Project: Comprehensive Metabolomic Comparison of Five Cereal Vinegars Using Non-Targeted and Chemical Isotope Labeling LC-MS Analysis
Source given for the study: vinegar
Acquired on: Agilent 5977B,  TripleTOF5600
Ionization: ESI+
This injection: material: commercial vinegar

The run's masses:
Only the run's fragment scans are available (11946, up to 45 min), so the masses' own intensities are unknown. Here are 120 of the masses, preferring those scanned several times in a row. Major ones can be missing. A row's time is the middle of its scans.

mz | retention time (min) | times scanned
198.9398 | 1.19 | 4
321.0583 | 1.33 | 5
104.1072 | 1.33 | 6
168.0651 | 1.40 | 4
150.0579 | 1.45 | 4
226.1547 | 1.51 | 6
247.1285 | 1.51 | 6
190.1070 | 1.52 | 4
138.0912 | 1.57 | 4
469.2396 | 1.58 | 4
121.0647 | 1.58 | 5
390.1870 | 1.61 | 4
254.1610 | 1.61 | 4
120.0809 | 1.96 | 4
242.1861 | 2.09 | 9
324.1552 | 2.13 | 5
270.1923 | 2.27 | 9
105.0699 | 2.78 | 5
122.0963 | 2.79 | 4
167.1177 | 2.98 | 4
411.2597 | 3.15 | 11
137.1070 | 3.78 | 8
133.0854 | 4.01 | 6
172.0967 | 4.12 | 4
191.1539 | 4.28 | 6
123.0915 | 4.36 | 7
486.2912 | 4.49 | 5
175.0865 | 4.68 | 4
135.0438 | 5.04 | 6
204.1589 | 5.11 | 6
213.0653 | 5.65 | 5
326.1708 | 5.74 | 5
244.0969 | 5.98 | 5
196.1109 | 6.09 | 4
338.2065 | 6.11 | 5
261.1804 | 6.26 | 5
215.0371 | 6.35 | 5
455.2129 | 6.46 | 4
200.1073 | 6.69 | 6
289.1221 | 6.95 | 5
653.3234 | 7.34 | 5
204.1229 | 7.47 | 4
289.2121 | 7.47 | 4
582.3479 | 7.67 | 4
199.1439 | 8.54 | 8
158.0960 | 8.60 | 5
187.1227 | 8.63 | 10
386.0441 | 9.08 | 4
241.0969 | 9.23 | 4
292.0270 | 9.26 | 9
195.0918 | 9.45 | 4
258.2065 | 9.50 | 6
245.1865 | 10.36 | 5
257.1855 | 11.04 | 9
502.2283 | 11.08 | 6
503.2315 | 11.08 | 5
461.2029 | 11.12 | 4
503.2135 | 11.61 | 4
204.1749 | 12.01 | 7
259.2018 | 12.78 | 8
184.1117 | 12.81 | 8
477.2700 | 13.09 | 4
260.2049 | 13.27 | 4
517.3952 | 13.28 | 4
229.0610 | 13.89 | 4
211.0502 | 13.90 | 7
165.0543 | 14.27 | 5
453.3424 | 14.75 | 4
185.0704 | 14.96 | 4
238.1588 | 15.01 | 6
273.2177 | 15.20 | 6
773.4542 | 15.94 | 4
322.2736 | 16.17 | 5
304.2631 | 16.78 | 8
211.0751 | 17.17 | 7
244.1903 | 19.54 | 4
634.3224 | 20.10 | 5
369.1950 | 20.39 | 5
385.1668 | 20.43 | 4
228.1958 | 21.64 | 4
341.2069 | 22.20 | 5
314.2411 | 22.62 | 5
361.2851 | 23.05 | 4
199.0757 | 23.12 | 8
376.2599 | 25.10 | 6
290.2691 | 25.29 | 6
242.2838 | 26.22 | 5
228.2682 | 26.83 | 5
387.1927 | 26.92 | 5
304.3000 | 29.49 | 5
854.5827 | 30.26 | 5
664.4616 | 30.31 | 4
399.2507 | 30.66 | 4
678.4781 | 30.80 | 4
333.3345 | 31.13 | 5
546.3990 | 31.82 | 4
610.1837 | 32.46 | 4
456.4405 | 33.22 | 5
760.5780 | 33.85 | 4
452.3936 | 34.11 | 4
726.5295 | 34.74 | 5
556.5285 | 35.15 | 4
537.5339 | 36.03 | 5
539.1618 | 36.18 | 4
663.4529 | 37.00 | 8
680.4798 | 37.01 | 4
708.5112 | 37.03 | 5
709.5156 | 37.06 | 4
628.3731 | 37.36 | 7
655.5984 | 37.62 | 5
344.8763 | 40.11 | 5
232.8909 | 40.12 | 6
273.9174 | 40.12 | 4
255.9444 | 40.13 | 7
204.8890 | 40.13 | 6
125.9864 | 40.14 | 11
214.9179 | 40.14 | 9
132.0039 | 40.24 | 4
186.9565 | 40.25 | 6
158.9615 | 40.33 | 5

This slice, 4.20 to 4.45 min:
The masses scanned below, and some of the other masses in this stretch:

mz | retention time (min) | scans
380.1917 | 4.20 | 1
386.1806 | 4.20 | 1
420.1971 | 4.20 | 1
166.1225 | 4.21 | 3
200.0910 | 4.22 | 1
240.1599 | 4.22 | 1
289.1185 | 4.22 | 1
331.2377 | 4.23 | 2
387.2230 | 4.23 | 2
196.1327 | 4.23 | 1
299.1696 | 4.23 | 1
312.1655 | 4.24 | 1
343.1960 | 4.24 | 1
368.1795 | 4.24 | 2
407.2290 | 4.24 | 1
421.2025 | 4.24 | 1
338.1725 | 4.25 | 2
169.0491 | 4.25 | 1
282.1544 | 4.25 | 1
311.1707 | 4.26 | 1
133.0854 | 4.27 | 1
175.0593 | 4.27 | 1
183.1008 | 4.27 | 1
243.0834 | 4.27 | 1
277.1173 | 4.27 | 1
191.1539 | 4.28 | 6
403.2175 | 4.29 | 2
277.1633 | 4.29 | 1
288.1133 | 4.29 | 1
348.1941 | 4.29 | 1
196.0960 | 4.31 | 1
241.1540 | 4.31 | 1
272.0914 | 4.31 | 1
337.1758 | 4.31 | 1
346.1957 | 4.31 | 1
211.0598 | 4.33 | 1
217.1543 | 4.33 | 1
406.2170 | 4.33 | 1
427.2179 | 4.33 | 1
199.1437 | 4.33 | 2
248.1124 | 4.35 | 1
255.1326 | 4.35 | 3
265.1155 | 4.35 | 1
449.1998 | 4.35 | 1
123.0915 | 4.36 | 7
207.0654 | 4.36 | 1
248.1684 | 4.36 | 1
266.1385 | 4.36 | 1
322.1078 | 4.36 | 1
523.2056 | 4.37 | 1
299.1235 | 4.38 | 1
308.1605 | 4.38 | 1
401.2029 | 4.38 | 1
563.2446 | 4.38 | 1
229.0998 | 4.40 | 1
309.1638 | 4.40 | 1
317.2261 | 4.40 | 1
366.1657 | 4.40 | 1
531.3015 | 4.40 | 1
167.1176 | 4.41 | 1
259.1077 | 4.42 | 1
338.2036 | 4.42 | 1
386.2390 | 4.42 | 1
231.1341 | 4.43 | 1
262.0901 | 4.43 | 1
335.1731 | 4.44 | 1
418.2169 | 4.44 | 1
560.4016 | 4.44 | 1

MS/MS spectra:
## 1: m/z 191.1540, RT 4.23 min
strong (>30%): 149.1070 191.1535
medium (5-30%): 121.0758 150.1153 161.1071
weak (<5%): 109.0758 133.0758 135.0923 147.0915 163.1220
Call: C12H19N2+; most likely C12H18N2 as [M+H]+. No structure assigned. Confidence 0.70.

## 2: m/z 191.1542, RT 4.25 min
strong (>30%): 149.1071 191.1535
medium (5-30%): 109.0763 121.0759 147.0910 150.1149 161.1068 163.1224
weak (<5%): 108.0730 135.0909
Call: Ion formula C12H19N2+; adduct and structure open. Confidence 0.99.

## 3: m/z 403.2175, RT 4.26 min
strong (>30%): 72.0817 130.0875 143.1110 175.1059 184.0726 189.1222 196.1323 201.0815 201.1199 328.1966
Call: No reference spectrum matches. No confident formula. By mass alone: 130.0875 C6H12NO2+, 72.0817 C4H10N+.

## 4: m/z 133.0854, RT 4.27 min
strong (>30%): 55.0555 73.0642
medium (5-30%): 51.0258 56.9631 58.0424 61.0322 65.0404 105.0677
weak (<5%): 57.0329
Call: C6H13O3+; most likely C6H12O3 as [M+H]+. No structure assigned. Confidence 0.90.

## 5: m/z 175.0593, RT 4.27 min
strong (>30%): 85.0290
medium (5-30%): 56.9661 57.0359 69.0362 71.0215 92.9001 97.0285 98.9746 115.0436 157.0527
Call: Best ion formula, uncertain: C7H11O5+. The call may need more than this one scan. Confidence 0.72.
Candidates for C7H12O6 [M+H-H2O]+, with the chance of each:
  0.16 CC(=O)OC1C(CO)OC(O)C1O
  0.10 CC(=O)OC1C(O)OC(CO)C1O
  0.74 other

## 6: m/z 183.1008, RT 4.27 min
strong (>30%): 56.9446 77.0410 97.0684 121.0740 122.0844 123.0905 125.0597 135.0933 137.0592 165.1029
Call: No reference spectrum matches. No confident formula. Neutral losses: C2H6O to 137.0592.

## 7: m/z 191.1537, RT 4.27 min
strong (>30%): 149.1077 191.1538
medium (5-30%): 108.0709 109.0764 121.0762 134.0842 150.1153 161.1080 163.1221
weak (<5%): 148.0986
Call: C12H19N2+; most likely C12H18N2 as [M+H]+. No structure assigned. Confidence 0.70.

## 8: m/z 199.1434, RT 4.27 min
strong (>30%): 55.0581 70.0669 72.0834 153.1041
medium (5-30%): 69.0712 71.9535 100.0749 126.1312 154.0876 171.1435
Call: Best ion formula, uncertain: C10H19N2O2+. Much of the strong signal is not assigned to this ion.

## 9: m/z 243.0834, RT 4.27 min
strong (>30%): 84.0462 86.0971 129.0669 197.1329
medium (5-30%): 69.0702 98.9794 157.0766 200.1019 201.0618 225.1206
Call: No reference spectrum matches. No confident formula. By mass alone: 69.0702 C5H9+.

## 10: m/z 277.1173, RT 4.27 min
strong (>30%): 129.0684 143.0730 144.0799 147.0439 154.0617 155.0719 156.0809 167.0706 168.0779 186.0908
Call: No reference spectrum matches. No confident formula. By mass alone: 156.0809 C11H10N+.

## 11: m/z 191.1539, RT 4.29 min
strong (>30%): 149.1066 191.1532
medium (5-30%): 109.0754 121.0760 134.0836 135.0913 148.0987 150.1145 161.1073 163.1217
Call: Ion formula C12H19N2+; adduct and structure open. Confidence 0.99.

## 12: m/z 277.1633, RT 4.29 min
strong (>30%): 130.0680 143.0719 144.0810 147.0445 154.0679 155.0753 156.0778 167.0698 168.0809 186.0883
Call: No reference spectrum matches. No confident formula.

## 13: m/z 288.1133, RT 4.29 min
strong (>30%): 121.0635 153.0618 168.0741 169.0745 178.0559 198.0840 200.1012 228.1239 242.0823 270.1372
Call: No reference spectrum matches. No confident formula.

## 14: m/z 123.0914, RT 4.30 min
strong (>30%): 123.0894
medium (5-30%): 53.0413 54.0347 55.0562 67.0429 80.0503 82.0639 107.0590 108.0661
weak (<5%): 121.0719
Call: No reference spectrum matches. No confident formula. By mass alone: 108.0661 C3H10NO3+, 80.0503 C5H6N+, 54.0347 C3H4N+.

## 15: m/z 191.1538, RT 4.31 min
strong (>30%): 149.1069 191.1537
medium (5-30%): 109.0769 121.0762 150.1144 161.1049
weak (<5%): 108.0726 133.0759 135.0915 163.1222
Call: Ion formula C12H19N2+; adduct and structure open. Confidence 0.99.

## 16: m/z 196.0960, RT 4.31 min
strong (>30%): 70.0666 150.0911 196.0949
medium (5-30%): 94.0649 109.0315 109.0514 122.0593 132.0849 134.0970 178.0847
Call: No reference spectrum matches. No confident formula. Neutral losses: CH2O2 to 150.0911. By mass alone: 134.0970 C9H12N+, 94.0649 C6H8N+.

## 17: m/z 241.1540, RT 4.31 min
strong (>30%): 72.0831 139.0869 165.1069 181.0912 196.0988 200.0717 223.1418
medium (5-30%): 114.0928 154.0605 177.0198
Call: Best ion formula, uncertain: C12H21N2O3+. Much of the strong signal is not assigned to this ion.

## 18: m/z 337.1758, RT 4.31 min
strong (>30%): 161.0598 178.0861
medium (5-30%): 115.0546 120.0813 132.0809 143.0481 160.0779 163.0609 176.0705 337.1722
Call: C17H25N2O5+; most likely C17H24N2O5 as [M+H]+. No structure assigned. Confidence 0.99.
Candidates for C17H24N2O5 [M+H]+, with the chance of each:
  0.07 CCC(C)C(NC(=O)C1Cc2cc(O)c(O)cc2C(C)N1)C(=O)O (in silico)
  0.03 CC(C)CC(NC(=O)C1Cc2cc(O)c(O)cc2C(C)N1)C(=O)O (in silico)
  0.90 other

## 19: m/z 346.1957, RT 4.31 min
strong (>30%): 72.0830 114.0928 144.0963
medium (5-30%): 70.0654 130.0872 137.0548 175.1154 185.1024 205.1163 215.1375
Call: Best ion formula, uncertain: C15H28N3O6+. The call may need more than this one scan.

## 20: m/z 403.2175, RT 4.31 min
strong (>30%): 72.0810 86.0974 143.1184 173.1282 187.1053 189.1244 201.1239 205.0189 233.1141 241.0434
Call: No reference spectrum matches. No confident formula. By mass alone: 86.0974 C5H12N+, 72.0810 C4H10N+. Commonly read as 86.0974 (leucine or isoleucine immonium), though other structures fit.

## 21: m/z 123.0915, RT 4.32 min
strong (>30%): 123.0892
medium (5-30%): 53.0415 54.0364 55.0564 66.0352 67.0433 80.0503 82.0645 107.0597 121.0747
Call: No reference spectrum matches. No confident formula. By mass alone: 80.0503 C5H6N+.

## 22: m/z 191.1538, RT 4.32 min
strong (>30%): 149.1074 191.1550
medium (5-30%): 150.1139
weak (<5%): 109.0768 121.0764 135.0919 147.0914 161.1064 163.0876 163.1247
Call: Ion formula C12H19N2+; adduct and structure open. Confidence 0.99.

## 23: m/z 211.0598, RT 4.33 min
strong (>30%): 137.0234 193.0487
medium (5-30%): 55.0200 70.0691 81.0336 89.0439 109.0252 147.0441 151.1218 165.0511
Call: C10H11O5+; most likely C10H10O5 as [M+H]+. No structure assigned. Confidence 0.88.

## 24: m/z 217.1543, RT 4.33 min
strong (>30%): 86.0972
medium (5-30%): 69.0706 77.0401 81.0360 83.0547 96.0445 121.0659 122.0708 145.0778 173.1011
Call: Best ion formula, uncertain: C10H21N2O3+. Confidence 0.57.

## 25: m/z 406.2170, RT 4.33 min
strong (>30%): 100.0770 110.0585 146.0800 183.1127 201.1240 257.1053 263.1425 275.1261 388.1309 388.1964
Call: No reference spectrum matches. No confident formula. By mass alone: 100.0770 C5H10NO+.

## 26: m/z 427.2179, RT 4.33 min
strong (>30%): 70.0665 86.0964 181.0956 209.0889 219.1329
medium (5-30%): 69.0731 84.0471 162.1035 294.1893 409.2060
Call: C19H31N4O7+; most likely C19H30N4O7 as [M+H]+. No structure assigned. Confidence 0.97.

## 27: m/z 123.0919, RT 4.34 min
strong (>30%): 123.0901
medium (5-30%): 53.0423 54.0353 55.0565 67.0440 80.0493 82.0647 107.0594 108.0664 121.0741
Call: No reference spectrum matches. No confident formula. By mass alone: 108.0664 C3H10NO3+, 82.0647 C5H8N+, 80.0493 C5H6N+.

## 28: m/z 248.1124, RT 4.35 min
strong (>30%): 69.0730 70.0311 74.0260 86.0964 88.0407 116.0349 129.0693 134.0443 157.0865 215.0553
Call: C10H18NO6+; most likely C10H17NO6 as [M+H]+. No structure assigned.

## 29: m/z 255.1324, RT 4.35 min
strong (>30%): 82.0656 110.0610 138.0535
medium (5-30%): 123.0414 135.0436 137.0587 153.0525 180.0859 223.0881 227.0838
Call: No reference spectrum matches. No confident formula. By mass alone: 82.0656 C5H8N+.

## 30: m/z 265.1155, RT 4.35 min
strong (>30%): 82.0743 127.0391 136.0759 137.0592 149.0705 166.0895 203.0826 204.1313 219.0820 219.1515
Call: Ion formula C11H18N2NaO4+; adduct and structure open. Another ion of the same compound would help confirm this.

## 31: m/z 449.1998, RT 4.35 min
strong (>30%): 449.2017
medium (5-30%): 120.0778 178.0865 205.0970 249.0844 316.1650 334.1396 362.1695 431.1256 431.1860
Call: Appears at about the same time as scan 26, and together they fit one molecule, C19H30N4O7, as [M+H]+ there and [M+Na]+ here. The ion is then C19H30N4NaO7+.

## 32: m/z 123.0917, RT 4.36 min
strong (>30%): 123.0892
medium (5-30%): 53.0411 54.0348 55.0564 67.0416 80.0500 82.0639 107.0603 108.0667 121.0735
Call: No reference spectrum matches. No confident formula. By mass alone: 108.0667 C3H10NO3+, 107.0603 C6H7N2+, 80.0500 C5H6N+, 54.0348 C3H4N+.

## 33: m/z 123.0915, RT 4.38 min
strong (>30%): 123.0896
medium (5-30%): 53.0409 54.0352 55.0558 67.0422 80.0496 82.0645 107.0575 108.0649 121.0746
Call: Level 2: 2,3,5-Trimethylpyrazine | C7H10N2 | [M+H]+ | Cc1cnc(C)c(C)n1

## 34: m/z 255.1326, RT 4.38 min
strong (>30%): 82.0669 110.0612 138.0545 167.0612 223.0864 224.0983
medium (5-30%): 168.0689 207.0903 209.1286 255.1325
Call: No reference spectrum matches. No confident formula. Neutral losses: CH2O2 to 209.1286.

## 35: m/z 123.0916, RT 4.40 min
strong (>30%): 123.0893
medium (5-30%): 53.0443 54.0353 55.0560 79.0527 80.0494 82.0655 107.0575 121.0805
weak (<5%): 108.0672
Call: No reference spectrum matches. No confident formula. By mass alone: 82.0655 C5H8N+, 80.0494 C5H6N+.

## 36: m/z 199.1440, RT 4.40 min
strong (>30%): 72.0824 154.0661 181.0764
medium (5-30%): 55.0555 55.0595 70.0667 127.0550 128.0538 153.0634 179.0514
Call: Best ion formula, uncertain: C10H19N2O2+. Another ion of the same compound would help confirm this. Much of the strong signal is not assigned to this ion.

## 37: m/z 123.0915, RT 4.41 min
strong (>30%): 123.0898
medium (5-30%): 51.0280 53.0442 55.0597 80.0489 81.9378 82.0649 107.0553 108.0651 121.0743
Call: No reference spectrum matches. No confident formula. By mass alone: 82.0649 C5H8N+.

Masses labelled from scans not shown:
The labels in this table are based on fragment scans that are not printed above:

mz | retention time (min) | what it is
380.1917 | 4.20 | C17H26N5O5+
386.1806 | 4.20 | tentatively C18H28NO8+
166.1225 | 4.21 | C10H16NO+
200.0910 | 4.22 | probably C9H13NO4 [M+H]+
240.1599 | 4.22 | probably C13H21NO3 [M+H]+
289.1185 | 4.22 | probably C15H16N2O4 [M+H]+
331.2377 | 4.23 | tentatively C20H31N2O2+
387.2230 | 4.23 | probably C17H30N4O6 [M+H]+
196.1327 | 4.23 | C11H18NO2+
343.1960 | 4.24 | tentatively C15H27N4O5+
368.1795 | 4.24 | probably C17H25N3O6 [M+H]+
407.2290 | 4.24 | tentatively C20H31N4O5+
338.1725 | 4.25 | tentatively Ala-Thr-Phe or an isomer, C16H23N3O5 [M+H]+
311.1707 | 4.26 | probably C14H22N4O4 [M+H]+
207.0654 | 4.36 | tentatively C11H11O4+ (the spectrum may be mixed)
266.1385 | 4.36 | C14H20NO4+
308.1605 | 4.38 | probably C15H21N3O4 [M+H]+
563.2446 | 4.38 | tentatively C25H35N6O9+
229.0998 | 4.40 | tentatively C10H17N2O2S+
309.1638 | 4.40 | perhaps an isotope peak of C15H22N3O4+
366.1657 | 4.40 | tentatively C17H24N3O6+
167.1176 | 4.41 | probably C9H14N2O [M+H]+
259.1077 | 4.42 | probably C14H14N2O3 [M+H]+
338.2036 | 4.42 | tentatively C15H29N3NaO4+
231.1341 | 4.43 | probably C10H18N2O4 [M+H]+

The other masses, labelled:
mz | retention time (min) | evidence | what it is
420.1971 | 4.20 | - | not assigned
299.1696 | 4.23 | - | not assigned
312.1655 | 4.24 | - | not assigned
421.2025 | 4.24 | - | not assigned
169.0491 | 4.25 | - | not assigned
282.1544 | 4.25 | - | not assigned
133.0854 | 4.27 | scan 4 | probably C6H12O3 [M+H]+
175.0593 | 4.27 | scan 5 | tentatively C7H11O5+
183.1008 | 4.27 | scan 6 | not assigned
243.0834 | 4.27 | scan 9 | not assigned
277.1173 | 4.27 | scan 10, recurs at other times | not assigned (perhaps background, or a peak's tail)
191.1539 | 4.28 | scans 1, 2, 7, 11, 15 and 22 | probably C12H18N2 [M+H]+
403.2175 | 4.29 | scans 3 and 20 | not assigned
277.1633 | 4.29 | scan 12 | not assigned
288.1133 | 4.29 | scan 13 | not assigned
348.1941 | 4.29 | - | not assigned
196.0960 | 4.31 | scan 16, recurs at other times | not assigned (perhaps background, or a peak's tail)
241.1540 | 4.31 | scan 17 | tentatively C12H21N2O3+ (the spectrum may be mixed)
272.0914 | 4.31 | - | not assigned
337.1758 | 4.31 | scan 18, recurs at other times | probably C17H24N2O5 [M+H]+ (perhaps background, or a peak's tail)
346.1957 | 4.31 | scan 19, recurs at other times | tentatively C15H28N3O6+ (perhaps background, or a peak's tail)
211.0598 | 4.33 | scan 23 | probably C10H10O5 [M+H]+
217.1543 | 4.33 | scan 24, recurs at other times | tentatively C10H21N2O3+ (perhaps background, or a peak's tail)
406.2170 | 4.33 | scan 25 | not assigned
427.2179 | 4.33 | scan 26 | probably C19H30N4O7 [M+H]+
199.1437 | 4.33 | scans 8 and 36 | tentatively C10H19N2O2+ (the spectrum may be mixed)
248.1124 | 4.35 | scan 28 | probably C10H17NO6 [M+H]+
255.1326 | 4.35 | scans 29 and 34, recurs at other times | not assigned (perhaps background, or a peak's tail)
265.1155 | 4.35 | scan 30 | probably C11H18N2NaO4+
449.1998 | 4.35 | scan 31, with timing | probably [M+Na]+ of the molecule that gives 427.2179 (C19H30N4O7)
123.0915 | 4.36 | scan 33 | putatively 2,3,5-Trimethylpyrazine, C7H10N2 [M+H]+
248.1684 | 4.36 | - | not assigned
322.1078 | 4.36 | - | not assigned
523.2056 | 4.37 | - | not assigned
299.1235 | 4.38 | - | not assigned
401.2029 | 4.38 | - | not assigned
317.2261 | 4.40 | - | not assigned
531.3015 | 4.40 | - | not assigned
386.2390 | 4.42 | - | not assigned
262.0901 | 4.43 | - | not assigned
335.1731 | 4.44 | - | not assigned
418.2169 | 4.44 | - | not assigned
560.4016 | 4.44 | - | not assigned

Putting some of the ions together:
- At 4.33 min, 2 masses probably come from one molecule, C19H30N4O7: 427.2179 [M+H]+ and 449.1998 [M+Na]+.